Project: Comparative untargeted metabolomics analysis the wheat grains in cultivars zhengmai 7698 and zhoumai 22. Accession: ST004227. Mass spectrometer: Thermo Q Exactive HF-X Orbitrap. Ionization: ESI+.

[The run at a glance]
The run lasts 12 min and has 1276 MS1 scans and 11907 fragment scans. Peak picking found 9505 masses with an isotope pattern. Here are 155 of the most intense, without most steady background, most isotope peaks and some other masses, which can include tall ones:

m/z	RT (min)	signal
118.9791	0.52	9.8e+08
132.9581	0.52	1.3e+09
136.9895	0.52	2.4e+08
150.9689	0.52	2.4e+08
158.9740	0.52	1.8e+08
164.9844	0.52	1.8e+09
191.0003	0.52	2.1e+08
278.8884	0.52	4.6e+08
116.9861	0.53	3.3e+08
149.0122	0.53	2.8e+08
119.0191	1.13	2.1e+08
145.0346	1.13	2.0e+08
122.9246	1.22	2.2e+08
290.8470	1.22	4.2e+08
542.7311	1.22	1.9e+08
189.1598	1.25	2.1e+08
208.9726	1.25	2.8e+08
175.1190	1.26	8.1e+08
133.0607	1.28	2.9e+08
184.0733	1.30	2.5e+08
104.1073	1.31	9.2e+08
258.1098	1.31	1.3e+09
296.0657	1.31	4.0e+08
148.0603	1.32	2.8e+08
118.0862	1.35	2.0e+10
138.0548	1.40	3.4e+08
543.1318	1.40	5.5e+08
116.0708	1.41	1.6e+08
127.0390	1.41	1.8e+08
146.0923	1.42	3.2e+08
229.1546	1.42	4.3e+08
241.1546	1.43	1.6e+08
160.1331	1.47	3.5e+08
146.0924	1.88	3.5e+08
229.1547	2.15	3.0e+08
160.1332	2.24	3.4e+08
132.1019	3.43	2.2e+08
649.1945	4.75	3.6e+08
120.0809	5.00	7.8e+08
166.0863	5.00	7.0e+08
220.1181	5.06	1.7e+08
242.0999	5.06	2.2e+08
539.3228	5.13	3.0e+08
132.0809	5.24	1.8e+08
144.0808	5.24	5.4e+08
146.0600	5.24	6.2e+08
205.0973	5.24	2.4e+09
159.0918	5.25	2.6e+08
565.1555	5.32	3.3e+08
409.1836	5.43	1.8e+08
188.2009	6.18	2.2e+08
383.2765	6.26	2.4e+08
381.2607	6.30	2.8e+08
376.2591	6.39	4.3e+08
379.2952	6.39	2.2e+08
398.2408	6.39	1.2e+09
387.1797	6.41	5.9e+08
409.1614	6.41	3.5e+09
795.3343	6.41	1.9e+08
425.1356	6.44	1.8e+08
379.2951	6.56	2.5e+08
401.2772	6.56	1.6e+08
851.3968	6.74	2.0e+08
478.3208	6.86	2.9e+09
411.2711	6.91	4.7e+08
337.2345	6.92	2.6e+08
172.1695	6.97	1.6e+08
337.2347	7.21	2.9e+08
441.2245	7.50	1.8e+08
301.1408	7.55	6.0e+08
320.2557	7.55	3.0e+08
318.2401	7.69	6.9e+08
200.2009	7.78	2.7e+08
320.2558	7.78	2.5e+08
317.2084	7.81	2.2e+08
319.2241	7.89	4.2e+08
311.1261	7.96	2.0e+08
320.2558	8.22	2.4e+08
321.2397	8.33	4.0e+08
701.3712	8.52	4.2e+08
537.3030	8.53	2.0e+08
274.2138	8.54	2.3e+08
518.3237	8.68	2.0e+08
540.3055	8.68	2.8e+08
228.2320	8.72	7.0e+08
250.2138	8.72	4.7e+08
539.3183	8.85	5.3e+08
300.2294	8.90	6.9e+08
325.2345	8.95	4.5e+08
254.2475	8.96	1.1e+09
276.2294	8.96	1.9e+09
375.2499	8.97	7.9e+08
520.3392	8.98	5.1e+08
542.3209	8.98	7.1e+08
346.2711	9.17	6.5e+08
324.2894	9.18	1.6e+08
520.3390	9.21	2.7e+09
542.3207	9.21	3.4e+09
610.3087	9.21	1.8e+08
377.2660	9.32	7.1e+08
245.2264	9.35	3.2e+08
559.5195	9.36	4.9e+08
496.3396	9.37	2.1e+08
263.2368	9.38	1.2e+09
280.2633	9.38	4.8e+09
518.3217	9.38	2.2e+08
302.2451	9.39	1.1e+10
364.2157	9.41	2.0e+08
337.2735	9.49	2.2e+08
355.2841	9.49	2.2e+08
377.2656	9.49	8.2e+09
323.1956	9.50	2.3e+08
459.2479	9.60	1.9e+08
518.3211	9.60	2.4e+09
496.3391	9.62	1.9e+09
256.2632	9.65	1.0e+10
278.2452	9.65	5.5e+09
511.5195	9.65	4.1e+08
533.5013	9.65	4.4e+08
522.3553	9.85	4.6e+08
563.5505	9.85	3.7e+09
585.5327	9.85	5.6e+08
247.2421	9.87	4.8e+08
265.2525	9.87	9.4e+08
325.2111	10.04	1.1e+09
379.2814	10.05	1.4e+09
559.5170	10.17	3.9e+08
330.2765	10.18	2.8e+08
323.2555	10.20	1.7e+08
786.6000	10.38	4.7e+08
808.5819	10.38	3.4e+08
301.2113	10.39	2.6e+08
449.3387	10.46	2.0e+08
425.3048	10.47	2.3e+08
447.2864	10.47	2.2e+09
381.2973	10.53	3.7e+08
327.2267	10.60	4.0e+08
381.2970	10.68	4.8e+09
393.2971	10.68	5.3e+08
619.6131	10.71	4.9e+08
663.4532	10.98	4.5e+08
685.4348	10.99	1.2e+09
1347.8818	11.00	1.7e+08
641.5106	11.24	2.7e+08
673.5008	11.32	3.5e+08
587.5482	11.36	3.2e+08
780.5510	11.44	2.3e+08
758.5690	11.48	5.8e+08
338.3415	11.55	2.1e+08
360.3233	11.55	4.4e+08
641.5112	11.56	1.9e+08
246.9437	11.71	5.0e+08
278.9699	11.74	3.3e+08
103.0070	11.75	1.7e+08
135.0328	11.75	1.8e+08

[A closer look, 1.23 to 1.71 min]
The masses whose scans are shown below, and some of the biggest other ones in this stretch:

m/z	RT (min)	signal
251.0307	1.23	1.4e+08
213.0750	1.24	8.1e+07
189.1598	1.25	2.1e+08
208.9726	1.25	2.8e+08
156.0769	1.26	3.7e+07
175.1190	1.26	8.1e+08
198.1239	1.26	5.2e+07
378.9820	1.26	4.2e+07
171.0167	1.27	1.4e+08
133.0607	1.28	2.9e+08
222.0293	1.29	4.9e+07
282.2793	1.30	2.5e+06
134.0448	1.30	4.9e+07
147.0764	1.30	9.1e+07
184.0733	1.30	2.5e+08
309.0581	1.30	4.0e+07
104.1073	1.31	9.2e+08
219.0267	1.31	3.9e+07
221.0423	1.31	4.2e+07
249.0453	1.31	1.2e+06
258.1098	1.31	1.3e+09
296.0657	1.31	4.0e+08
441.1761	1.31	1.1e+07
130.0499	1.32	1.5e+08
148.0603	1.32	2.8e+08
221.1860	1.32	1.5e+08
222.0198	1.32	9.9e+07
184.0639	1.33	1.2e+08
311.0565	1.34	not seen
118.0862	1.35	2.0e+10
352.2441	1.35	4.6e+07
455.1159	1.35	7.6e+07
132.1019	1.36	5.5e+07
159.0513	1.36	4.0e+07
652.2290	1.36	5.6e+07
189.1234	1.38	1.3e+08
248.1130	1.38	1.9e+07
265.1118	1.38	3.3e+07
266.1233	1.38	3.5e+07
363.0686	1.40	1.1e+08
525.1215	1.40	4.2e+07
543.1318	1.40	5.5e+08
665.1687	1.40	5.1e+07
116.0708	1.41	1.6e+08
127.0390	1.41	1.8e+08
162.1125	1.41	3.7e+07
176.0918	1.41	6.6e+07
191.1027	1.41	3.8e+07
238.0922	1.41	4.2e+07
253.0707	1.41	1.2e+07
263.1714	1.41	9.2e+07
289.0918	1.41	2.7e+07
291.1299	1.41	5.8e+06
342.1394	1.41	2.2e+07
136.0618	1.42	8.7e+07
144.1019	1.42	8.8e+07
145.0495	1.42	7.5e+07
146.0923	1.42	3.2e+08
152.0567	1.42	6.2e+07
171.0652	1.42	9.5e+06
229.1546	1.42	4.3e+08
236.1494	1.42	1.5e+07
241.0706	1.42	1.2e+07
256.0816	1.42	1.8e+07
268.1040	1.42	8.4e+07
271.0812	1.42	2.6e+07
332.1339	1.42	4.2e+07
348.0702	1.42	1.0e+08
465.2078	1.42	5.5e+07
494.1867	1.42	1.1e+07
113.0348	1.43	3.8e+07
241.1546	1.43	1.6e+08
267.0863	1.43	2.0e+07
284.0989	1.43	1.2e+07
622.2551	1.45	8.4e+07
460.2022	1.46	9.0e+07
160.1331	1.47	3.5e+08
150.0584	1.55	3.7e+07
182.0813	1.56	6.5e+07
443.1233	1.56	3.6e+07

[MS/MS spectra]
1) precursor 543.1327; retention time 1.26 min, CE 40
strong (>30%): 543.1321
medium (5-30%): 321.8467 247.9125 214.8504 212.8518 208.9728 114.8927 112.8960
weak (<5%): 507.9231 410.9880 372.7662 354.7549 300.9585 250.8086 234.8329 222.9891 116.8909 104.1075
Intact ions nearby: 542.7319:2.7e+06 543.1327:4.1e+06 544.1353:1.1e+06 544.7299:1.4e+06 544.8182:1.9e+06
Tentative composition C21H28NaO15+. This scan alone may not settle the call.

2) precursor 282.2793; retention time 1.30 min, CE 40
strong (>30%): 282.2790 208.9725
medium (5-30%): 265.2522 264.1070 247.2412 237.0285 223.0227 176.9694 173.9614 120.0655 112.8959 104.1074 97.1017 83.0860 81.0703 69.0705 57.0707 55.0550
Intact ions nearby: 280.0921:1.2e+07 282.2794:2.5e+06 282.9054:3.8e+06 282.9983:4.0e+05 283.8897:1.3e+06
Composition C18H36NO+; not identified further. The spectrum may be mixed.

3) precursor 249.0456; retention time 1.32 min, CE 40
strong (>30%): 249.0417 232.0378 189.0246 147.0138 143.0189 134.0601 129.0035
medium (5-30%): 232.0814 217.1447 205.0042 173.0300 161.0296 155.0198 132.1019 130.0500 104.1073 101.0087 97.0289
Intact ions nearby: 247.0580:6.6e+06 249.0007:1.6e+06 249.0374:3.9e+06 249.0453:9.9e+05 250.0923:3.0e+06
Precursor loses C2H4O2 to 189.0246. The spectrum may be mixed.

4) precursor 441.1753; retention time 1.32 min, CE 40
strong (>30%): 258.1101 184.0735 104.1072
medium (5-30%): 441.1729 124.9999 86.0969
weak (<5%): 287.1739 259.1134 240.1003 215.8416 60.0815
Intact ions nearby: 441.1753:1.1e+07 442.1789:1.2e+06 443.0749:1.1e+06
Fragments with one fitting formula: 104.1072 C5H14NO+, 86.0969 C5H12N+. Tentative formulas, best first: C13H35N2O10P2+ 0.35.

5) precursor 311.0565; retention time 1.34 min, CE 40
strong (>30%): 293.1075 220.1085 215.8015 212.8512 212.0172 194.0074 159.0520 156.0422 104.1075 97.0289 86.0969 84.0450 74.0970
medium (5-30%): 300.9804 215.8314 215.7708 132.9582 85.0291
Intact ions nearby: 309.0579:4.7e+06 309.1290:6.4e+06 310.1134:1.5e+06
Fragments with one fitting formula: 104.1075 C5H14NO+, 97.0289 C5H5O2+, 86.0969 C5H12N+, 85.0291 C4H5O2+, 84.0450 C4H6NO+, 74.0970 C4H12N+.

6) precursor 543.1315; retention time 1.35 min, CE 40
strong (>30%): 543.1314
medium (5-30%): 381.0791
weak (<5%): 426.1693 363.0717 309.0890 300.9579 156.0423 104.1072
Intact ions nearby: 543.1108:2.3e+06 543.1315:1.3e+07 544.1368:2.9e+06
Ion C21H28NaO15+, likely [M+Na]+ of C21H28O15; structure open. This scan alone may not settle the call. Confidence 0.89.
Peaks:
  156.0423 = C7H8O4+•
  381.0791 = C15H18NaO10+
  543.1314 = precursor

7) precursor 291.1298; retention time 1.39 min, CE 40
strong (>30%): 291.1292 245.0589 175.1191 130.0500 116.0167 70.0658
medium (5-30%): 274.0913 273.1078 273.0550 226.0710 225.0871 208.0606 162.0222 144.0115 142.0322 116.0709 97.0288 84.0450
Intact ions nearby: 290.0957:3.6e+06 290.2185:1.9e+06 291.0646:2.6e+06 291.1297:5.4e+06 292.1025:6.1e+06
Composition C10H19N4O6+; not identified further. Confidence 0.98. Likely class: Carboxylic acids and derivatives. This scan alone may not settle the call.
Peaks:
  70.0658 = C4H8N+
  84.0450 = C4H6NO+
  97.0288 = C5H5O2+
  116.0709 = C5H10NO2+
  130.0500 = C5H8NO3+
  175.1191 = C6H15N4O2+
  291.1292 = precursor

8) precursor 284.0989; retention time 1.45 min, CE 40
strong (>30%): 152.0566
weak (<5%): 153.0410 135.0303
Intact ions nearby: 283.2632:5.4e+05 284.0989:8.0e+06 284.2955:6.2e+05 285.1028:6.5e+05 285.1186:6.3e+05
Tentatively Guanosine, Nc1nc2c(ncn2C2OC(CO)C(O)C2O)c(=O)[nH]1 or a related isomer (C10H13N5O5, [M+H]+). Confidence 0.52.
Peaks:
  152.0566 = C5H6N5O+

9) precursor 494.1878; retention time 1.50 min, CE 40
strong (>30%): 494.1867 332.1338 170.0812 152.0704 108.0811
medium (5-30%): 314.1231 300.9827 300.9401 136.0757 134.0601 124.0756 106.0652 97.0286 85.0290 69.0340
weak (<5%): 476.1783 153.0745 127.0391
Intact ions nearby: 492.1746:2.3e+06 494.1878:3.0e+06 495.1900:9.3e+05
Ion C20H32NO13+, likely [M+H]+ of C20H31NO13; structure open. Confidence 0.98.
Peaks:
  69.0340 = C4H5O+
  85.0290 = C4H5O2+
  97.0286 = C5H5O2+
  106.0652 = C7H8N+
  108.0811 = C7H10N+
  124.0756 = C7H10NO+
  127.0391 = C6H7O3+
  134.0601 = C8H8NO+
  136.0757 = C8H10NO+
  152.0704 = C8H10NO2+
  170.0812 = C8H12NO3+
  314.1231 = C14H20NO7+
  332.1338 = C14H22NO8+
  476.1783 = C20H30NO12+ (H2O lost)
  494.1867 = precursor
Chance of each structure for C20H31NO13 [M+H]+:
  Cc1ncc(COC2OC(CO)C(OC3OC(CO)C(O)C(O)C3O)C(O)C2O)c(CO)c1O 0.09
  Cc1ncc(COC2(COC3(CO)OC(CO)C(O)C3O)OC(CO)C(O)C2O)c(CO)c1O 0.06
  Cc1ncc(CO)c(COC2OC(COC3OC(CO)C(O)C(O)C3O)C(O)C(O)C2O)c1O 0.05
  Cc1ncc(COC2OC(CO)C(O)C(O)C2O)c(COC2OC(CO)C(O)C(O)C2O)c1O (in silico) 0.05
  not listed 0.75

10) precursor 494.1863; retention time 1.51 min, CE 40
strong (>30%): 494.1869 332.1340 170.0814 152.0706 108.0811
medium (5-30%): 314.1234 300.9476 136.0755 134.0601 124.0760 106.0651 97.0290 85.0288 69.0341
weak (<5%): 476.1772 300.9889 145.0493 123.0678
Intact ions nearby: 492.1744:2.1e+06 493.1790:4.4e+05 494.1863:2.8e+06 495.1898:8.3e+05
Composition C20H32NO13+; not identified further. Confidence 1.00.
Peaks:
  69.0341 = C4H5O+
  85.0288 = C4H5O2+
  97.0290 = C5H5O2+
  106.0651 = C7H8N+
  108.0811 = C7H10N+
  124.0760 = C7H10NO+
  134.0601 = C8H8NO+
  136.0755 = C8H10NO+
  152.0706 = C8H10NO2+
  170.0814 = C8H12NO3+
  314.1234 = C14H20NO7+
  332.1340 = C14H22NO8+
  476.1772 = C20H30NO12+ (H2O lost)
  494.1869 = precursor

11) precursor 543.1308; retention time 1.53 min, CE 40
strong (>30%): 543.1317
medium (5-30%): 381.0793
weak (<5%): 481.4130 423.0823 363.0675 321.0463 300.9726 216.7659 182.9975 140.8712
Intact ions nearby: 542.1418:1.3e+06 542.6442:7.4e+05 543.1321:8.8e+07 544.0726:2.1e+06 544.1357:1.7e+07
Ion C21H28NaO15+, likely [M+Na]+ of C21H28O15; structure open. This scan alone may not settle the call. Confidence 0.89.
Peaks:
  321.0463 = C11H13O11+
  381.0793 = C15H18NaO10+
  543.1317 = precursor

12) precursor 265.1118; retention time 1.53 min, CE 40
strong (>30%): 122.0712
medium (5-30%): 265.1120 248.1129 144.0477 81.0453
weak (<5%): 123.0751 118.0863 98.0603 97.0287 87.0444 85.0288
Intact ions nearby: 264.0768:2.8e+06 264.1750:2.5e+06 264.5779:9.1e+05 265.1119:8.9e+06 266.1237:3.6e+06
Composition C12H17N4OS+; not identified further. Confidence 1.00. Likely class: Diazines.
Peaks:
  81.0453 = C4H5N2+
  122.0712 = C6H8N3+
  144.0477 = C6H10NOS+
  265.1120 = precursor

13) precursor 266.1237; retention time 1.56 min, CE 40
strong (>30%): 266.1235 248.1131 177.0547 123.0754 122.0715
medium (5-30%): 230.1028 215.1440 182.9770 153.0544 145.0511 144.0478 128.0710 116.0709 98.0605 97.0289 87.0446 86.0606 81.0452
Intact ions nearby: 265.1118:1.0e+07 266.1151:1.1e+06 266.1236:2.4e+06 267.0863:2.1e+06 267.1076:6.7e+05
Tentatively 1-[(3-carboxypropyl)amino]-1-deoxy-fructofuranose, O=C(O)CCCNCC1(O)OC(CO)C(O)C1O or a related isomer (C10H19NO7, [M+H]+). Confidence 0.50.
Peaks:
  86.0606 = C4H8NO+
  87.0446 = C4H7O2+
  97.0289 = C5H5O2+
  98.0605 = C5H8NO+
  116.0709 = C5H10NO2+
  128.0710 = C6H10NO2+
  153.0544 = C8H9O3+
  177.0547 = C10H9O3+
  230.1028 = C10H16NO5+ (2 H2O lost)
  248.1131 = C10H18NO6+ (H2O lost)
  266.1235 = precursor
Chance of each structure for C10H19NO7 [M+H]+:
  1-[(3-carboxypropyl)amino]-1-deoxy-fructofuranose, O=C(O)CCCNCC1(O)OC(CO)C(O)C1O 0.37
  O=C(O)CCCNCC1(O)OCC(O)C(O)C1O 0.03
  not listed 0.60

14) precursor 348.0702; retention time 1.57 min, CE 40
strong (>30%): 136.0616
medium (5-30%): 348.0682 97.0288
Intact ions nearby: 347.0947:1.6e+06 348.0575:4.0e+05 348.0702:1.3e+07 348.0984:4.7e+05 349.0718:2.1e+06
[M+H]+ of C10H14N5O7P, probably adenosine 5'-monophosphate, Nc1ncnc2c1ncn2C1OC(COP(=O)(O)O)C(O)C1O. Confidence 0.79.
Peaks:
  97.0288 = C5H5O2+
  348.0682 = precursor
Chance of each structure for C10H14N5O7P [M+H]+:
  adenosine 5'-monophosphate, Nc1ncnc2c1ncn2C1OC(COP(=O)(O)O)C(O)C1O 0.79
  2'-Adenylic acid, Nc1ncnc2c1ncn2C1OC(CO)C(O)C1OP(=O)(O)O 0.05
  3'-AMP, Nc1ncnc2c1ncn2C1OC(CO)C(OP(=O)(O)O)C1O 0.04
  7-(5-O-phosphono-ribofuranosyl)-7H-purin-2-amine, N=c1nc2ncn(C3OC(COP(=O)(O)O)C(O)C3O)c2c[nH]1 0.03
  not listed 0.09

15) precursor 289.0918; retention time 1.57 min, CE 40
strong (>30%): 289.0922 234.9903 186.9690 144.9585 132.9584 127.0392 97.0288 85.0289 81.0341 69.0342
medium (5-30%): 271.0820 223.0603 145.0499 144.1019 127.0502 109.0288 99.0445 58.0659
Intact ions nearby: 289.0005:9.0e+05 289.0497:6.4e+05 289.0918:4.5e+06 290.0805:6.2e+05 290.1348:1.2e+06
Composition C12H17O8+; not identified further. Confidence 0.96.
Peaks:
  69.0342 = C4H5O+
  81.0341 = C5H5O+
  85.0289 = C4H5O2+
  97.0288 = C5H5O2+
  99.0445 = C5H7O2+
  109.0288 = C6H5O2+
  127.0392 = C6H7O3+
  145.0499 = C6H9O4+
  223.0603 = C11H11O5+
  271.0820 = C12H15O7+ (H2O lost)
  289.0922 = precursor

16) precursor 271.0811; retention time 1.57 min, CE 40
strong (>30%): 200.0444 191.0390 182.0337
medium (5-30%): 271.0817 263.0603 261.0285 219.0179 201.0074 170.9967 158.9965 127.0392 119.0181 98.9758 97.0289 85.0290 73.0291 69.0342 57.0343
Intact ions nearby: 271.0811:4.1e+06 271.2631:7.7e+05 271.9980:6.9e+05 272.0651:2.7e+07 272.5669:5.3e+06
Comes out with scan 15, and together they fit one molecule, C12H16O8, as [M+H]+ there and [M+H-H2O]+ here. So this ion is probably C12H15O7+.

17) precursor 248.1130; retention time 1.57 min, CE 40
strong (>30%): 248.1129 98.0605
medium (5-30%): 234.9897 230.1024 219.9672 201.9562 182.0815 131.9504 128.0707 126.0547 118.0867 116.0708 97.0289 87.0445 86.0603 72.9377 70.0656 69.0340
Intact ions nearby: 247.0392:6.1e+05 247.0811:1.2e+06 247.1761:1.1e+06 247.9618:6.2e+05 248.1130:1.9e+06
Appears at about the same time as scan 13, and together they fit one molecule, C10H19NO7, as [M+H]+ there and [M+H-H2O]+ here. So this ion is probably C10H18NO6+.
Peaks:
  69.0340 = C4H5O+
  70.0656 = C4H8N+
  86.0603 = C4H8NO+
  87.0445 = C4H7O2+
  97.0289 = C5H5O2+
  98.0605 = C5H8NO+
  116.0708 = C5H10NO2+
  118.0867 = C5H12NO2+
  126.0547 = C6H8NO2+
  128.0707 = C6H10NO2+
  182.0815 = C9H12NO3+
  230.1024 = C10H16NO5+ (H2O lost)
  248.1129 = precursor

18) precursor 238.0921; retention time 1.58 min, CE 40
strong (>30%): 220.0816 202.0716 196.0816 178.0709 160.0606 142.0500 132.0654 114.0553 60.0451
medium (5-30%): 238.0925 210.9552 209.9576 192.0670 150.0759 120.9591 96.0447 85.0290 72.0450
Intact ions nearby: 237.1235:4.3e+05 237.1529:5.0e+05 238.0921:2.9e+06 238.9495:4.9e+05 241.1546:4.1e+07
Ion C8H16NO7+, likely [M+H]+ of C8H15NO7; structure open. Confidence 0.97. Likely class: Carboxylic acids and derivatives.
Peaks:
  60.0451 = C2H6NO+
  72.0450 = C3H6NO+
  85.0290 = C4H5O2+
  96.0447 = C5H6NO+
  114.0553 = C5H8NO2+
  132.0654 = C5H10NO3+
  142.0500 = C6H8NO3+
  150.0759 = C5H12NO4+ (C3H4O3 lost)
  160.0606 = C6H10NO4+ (C2H6O3 lost)
  178.0709 = C6H12NO5+ (C2H4O2 lost)
  196.0816 = C6H14NO6+ (C2H2O lost)
  202.0716 = C8H12NO5+ (2 H2O lost)
  220.0816 = C8H14NO6+ (H2O lost)
  238.0925 = precursor
Chance of each structure for C8H15NO7 [M+H]+:
  N-acetyl-glucosaminic acid, CC(=O)NC(C(=O)O)C(O)C(O)C(O)CO 0.27
  CC(=O)OC(C(N)C(=O)O)C(O)C(O)CO (in silico) 0.04
  CC(=O)OC(C(O)CO)C(O)C(N)C(=O)O (in silico) 0.04
  not listed 0.65

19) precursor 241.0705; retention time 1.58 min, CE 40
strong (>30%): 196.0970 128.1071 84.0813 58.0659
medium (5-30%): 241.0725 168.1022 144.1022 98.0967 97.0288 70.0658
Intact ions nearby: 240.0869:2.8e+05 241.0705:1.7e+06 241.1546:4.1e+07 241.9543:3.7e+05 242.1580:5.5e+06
Fragments with one fitting formula: 97.0288 C5H5O2+, 70.0658 C4H8N+, 58.0659 C3H8N+. The spectrum may be mixed.

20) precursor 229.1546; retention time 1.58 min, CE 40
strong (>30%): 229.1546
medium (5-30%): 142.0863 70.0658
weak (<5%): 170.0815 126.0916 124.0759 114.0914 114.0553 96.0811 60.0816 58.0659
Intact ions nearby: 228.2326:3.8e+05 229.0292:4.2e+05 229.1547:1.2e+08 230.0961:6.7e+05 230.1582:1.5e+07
[M]+ of C11H21N2O3, probably Tmap, CC(C(=O)N1CCCC1C(=O)[O-])[N+](C)(C)C. Confidence 0.71.
Peaks:
  58.0659 = C3H8N+
  60.0816 = C3H10N+ protonated trimethylamine
  70.0658 = C4H8N+ pyrrolinium (proline/pyrrolidine immonium)
  114.0553 = C5H8NO2+
  114.0914 = C6H12NO+
  124.0759 = C7H10NO+
  142.0863 = C7H12NO2+ (C4H9NO lost)
  170.0815 = C8H12NO3+ (C3H9N lost)
  229.1546 = precursor
Chance of each structure for C11H20N2O3 [M]+:
  Tmap, CC(C(=O)N1CCCC1C(=O)[O-])[N+](C)(C)C 0.71
  not listed 0.29

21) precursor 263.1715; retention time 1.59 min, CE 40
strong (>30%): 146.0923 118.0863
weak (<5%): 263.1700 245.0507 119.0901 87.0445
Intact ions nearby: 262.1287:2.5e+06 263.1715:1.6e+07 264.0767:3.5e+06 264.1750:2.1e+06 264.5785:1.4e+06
Tentative formulas, best first: C10H23N4O4+ 0.84. Top candidate: [M+H]+ of C10H22N4O4. Under C10H23N4O4+: fragments: 146.0923 C5H12N3O2+, 118.0863 C5H12NO2+.

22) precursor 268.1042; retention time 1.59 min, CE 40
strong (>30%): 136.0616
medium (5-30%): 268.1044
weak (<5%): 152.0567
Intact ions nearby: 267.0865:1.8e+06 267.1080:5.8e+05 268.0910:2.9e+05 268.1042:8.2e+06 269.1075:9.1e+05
[M+H]+ of C10H13N5O4; probably Adenosine, Nc1ncnc2c1ncn2C1OC(CO)C(O)C1O or a near isomer. Confidence 0.70.
Peaks:
  136.0616 = C5H6N5+
  268.1044 = precursor
Chance of each structure for C10H13N5O4 [M+H]+:
  Adenosine, Nc1ncnc2c1ncn2C1OC(CO)C(O)C1O 0.45
  not listed 0.55

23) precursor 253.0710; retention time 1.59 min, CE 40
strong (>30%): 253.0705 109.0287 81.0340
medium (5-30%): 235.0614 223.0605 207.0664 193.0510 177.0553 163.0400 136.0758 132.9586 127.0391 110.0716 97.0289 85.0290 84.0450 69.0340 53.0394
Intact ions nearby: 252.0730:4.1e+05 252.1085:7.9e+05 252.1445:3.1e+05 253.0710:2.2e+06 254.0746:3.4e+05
Elutes with scan 15, and together they fit one molecule, C12H16O8, as [M+H]+ there and [M+H-2H2O]+ here. The ion is then C12H13O6+.
Peaks:
  53.0394 = C4H5+
  69.0340 = C4H5O+
  81.0340 = C5H5O+
  85.0290 = C4H5O2+
  97.0289 = C5H5O2+
  109.0287 = C6H5O2+
  127.0391 = C6H7O3+
  163.0400 = C9H7O3+ (C3H6O3 lost)
  177.0553 = C10H9O3+ (C2H4O3 lost)
  193.0510 = C10H9O4+ (C2H4O2 lost)
  207.0664 = C11H11O4+ (CH2O2 lost)
  223.0605 = C11H11O5+ (CH2O lost)
  235.0614 = C12H11O5+ (H2O lost)
  253.0705 = precursor

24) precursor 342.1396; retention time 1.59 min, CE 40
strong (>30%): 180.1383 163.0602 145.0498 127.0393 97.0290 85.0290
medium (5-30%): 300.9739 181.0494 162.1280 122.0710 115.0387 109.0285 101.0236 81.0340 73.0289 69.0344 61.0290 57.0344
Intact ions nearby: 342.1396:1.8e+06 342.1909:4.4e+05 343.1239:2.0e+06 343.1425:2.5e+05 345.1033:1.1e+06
Composition C12H24NO10+; not identified further. Confidence 1.00.
Peaks:
  57.0344 = C3H5O+
  61.0290 = C2H5O2+
  69.0344 = C4H5O+
  73.0289 = C3H5O2+
  81.0340 = C5H5O+
  85.0290 = C4H5O2+
  97.0290 = C5H5O2+
  101.0236 = C4H5O3+
  109.0285 = C6H5O2+
  115.0387 = C5H7O3+
  127.0393 = C6H7O3+
  145.0498 = C6H9O4+
  162.1280 = C11H16N+
  163.0602 = C6H11O5+
  181.0494 = C9H9O4+

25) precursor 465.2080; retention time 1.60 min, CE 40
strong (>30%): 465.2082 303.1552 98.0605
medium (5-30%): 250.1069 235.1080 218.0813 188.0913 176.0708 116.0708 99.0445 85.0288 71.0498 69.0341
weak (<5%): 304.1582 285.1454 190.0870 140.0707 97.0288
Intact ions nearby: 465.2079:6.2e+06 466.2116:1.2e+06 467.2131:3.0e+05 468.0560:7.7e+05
Tentatively COC1=C(NC(CCC(N)=O)COC2OC(CO)C(O)C(O)C2O)CC(O)(CO)CC1=O or a related isomer (C19H32N2O11, [M+H]+). Confidence 0.51.
Peaks:
  69.0341 = C4H5O+
  71.0498 = C4H7O+
  85.0288 = C4H5O2+
  97.0288 = C5H5O2+
  98.0605 = C5H8NO+
  99.0445 = C5H7O2+
  116.0708 = C5H10NO2+
  140.0707 = C7H10NO2+
  176.0708 = C10H10NO2+
  188.0913 = C8H14NO4+
  190.0870 = C11H12NO2+
  218.0813 = C12H12NO3+
  235.1080 = C12H15N2O3+
  285.1454 = C13H21N2O5+
  303.1552 = C13H23N2O6+
  465.2082 = precursor
Chance of each structure for C19H32N2O11 [M+H]+:
  COC1=C(NC(CCC(N)=O)COC2OC(CO)C(O)C(O)C2O)CC(O)(CO)CC1=O 0.26
  COC1=C(NC(CCC(N)=O)COC2C(CO)OC(O)C(O)C2O)CC(O)(CO)CC1=O 0.13
  not listed 0.61

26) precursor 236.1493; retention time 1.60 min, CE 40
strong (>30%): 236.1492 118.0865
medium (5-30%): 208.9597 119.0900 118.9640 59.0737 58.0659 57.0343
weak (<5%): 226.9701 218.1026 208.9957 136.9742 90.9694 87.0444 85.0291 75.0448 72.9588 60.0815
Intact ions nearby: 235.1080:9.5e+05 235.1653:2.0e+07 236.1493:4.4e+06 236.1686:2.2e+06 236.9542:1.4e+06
Tentative composition C10H22NO5+. Confidence 0.55.
Peaks:
  57.0343 = C3H5O+
  58.0659 = C3H8N+
  60.0815 = C3H10N+
  75.0448 = C3H7O2+
  85.0291 = C4H5O2+
  87.0444 = C4H7O2+
  118.0865 = C5H12NO2+
  236.1492 = precursor

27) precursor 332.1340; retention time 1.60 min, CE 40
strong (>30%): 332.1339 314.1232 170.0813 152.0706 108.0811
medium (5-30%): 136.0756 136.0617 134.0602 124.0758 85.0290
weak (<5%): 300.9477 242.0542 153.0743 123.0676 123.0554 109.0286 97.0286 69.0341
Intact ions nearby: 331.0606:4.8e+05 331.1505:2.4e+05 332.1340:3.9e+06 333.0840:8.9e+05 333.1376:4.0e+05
Tentatively Pyridoxine + O-Hex, Cc1ncc(COC2OC(CO)C(O)C(O)C2O)c(CO)c1O or a related isomer (C14H21NO8, [M+H]+). Confidence 0.67. Likely class: Pyridines and derivatives.
Peaks:
  69.0341 = C4H5O+
  85.0290 = C4H5O2+
  97.0286 = C5H5O2+
  108.0811 = C7H10N+
  124.0758 = C7H10NO+
  134.0602 = C8H8NO+
  136.0617 = C4H10NO4+
  136.0756 = C8H10NO+
  152.0706 = C8H10NO2+
  170.0813 = C8H12NO3+
  314.1232 = C14H20NO7+ (H2O lost)
  332.1339 = precursor
Chance of each structure for C14H21NO8 [M+H]+:
  Pyridoxine + O-Hex, Cc1ncc(COC2OC(CO)C(O)C(O)C2O)c(CO)c1O 0.24
  Cc1ncc(COCC2OC(O)C(O)C(O)C2O)c(CO)c1O 0.06
  Cc1ncc(COC2(CO)OC(CO)C(O)C2O)c(CO)c1O 0.04
  not listed 0.66

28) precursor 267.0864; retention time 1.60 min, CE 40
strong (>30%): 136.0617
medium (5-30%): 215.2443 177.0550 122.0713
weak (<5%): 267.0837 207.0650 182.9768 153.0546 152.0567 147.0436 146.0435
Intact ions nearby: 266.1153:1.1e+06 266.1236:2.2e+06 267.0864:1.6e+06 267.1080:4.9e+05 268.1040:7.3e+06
Tentative composition C13H15O6+. Another ion of the same compound would help confirm this. Some main peaks are unassigned, so the spectrum may be mixed.

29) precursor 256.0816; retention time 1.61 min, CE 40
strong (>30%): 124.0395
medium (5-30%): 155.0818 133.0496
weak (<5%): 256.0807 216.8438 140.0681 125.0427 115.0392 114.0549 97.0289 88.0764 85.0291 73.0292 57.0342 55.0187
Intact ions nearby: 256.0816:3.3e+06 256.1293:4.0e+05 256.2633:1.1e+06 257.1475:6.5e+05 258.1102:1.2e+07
[M]+ of C11H14NO6, probably ribosylnicotinic acid, O=C([O-])c1ccc[n+](C2OC(CO)C(O)C2O)c1. Confidence 0.82. Likely class: Organooxygen compounds.
Peaks:
  57.0342 = C3H5O+
  85.0291 = C4H5O2+
  124.0395 = C6H6NO2+
  133.0496 = C5H9O4+
  256.0807 = precursor
Chance of each structure for C11H13NO6 [M]+:
  ribosylnicotinic acid, O=C([O-])c1ccc[n+](C2OC(CO)C(O)C2O)c1 0.82
  not listed 0.18

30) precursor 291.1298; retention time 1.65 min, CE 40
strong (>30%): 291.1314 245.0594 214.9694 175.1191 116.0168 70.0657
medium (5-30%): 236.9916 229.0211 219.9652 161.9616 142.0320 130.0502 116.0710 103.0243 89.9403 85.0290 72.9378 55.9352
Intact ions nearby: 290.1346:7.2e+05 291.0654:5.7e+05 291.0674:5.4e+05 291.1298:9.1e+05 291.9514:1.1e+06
Tentative composition C10H19N4O6+. The call may need more than this one scan. The spectrum may be mixed.

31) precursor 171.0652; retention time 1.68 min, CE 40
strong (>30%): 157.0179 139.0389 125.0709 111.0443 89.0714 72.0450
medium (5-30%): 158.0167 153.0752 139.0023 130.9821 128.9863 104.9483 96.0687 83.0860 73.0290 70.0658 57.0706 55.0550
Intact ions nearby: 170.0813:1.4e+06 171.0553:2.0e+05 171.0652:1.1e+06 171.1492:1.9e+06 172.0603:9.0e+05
Precursor loses CH4O to 139.0389, C2H4O2 to 111.0443. Fragments with one fitting formula: 111.0443 C6H7O2+, 89.0714 C3H9N2O+, 83.0860 C6H11+, 73.0290 C3H5O2+, 57.0706 C4H9+, 55.0550 C4H7+. The spectrum may be mixed.

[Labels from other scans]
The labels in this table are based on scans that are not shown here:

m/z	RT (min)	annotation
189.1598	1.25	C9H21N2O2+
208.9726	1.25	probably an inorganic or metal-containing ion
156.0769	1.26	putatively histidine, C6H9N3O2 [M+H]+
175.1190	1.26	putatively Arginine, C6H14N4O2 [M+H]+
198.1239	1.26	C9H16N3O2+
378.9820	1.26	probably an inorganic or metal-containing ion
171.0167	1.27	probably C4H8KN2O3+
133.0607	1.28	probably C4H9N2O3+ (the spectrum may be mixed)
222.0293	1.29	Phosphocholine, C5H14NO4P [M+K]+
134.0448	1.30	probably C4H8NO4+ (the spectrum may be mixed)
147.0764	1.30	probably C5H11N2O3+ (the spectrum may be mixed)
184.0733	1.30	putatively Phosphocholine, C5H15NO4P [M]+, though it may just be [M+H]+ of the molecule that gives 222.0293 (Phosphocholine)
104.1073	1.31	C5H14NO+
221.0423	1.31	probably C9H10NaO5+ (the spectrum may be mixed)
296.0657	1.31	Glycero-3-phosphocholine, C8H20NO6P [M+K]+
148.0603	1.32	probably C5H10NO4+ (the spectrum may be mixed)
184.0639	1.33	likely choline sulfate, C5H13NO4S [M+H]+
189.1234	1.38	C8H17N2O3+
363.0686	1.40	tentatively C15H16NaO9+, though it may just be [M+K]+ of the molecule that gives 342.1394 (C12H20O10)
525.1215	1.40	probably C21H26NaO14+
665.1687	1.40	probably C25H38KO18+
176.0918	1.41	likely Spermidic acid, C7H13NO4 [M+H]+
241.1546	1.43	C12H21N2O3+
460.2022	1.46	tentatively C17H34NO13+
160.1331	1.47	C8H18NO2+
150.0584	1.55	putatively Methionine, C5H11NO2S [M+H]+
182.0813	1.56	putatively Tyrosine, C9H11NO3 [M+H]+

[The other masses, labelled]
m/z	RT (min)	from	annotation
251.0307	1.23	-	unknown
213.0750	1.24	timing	probably [M+K]+ of the molecule that gives 175.1190 (putatively Arginine)
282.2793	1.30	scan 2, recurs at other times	probably C18H36NO+ (the spectrum may be mixed) (perhaps background, or a peak's tail)
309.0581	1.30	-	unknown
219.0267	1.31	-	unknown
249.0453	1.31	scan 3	unknown
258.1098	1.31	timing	probably [M+H]+ of the molecule that gives 296.0657 (Glycero-3-phosphocholine)
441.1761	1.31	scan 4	unknown
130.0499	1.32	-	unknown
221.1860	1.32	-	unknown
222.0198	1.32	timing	probably [M+K]+ of the molecule that gives 184.0639 (likely choline sulfate)
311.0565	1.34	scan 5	unknown
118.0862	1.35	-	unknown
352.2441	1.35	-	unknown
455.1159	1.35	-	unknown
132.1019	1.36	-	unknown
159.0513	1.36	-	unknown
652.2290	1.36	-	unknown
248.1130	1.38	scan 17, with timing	probably [M+H-H2O]+ of the molecule that gives 266.1233 (C10H19NO7)
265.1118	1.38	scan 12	C12H17N4OS+
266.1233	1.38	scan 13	tentatively 1-[(3-carboxypropyl)amino]-1-deoxy-fructofuranose or an isomer, C10H19NO7 [M+H]+
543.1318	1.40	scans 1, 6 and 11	probably C21H28O15 [M+Na]+
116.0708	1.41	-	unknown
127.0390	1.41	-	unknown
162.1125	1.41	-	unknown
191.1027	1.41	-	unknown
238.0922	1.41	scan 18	probably C8H15NO7 [M+H]+
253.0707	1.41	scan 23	tentatively C12H13O6+
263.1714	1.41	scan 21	unknown
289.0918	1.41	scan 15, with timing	probably [M+H-2H2O]+ of the molecule that gives 342.1394 (C12H20O10)
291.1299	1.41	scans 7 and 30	probably C10H19N4O6+
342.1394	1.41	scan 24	C12H24NO10+, which with 289.0918 fits [M+NH4]+ of C12H20O10
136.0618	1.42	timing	probably an in-source fragment of the molecule that gives 348.0702 (likely adenosine 5'-monophosphate)
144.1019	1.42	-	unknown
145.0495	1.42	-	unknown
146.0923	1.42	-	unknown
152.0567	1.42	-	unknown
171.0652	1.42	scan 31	unknown
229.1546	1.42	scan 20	likely Tmap, C11H21N2O3 [M]+
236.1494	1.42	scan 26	tentatively C10H22NO5+
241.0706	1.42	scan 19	unknown
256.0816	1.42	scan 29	likely ribosylnicotinic acid, C11H14NO6 [M]+
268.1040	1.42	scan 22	likely Adenosine or an isomer, C10H13N5O4 [M+H]+
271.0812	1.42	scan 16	tentatively C12H15O7+ (the spectrum may be mixed)
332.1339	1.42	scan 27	tentatively Pyridoxine + O-Hex or an isomer, C14H21NO8 [M+H]+
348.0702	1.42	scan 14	likely adenosine 5'-monophosphate, C10H14N5O7P [M+H]+
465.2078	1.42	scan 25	tentatively COC1=C(NC(CCC(N)=O)COC2OC(CO)C(O)C(O)C2O)CC(O)(CO)CC1=O or an isomer, C19H32N2O11 [M+H]+
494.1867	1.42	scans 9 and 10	probably C20H31NO13 [M+H]+
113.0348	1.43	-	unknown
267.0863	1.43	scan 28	tentatively C13H15O6+ (the spectrum may be mixed)
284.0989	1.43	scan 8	tentatively Guanosine or an isomer, C10H13N5O5 [M+H]+
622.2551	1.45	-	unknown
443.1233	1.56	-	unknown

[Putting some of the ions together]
- At 1.26 min, 2 masses probably come from one molecule, putatively Arginine (C6H14N4O2): 175.1190 [M+H]+ and 213.0750 [M+K]+.
- At 1.31 min, 2 masses probably come from one molecule, Glycero-3-phosphocholine (C8H20NO6P): 296.0657 [M+K]+ and 258.1098 [M+H]+.
- At 1.33 min, 2 masses probably come from one molecule, likely choline sulfate (C5H13NO4S): 184.0639 [M+H]+ and 222.0198 [M+K]+.
- At 1.38 min, 2 masses probably come from one molecule, tentatively 1-[(3-carboxypropyl)amino]-1-deoxy-fructofuranose or an isomer (C10H19NO7): 266.1233 [M+H]+ and 248.1130 [M+H-H2O]+.
- At 1.41 min, 2 masses probably come from one molecule, C12H20O10: 342.1394 [M+NH4]+ and 289.0918 [M+H-2H2O]+.
- At 1.42 min, 2 masses probably come from one molecule, likely adenosine 5'-monophosphate (C10H14N5O7P): 348.0702 [M+H]+ and 136.0618 fragment.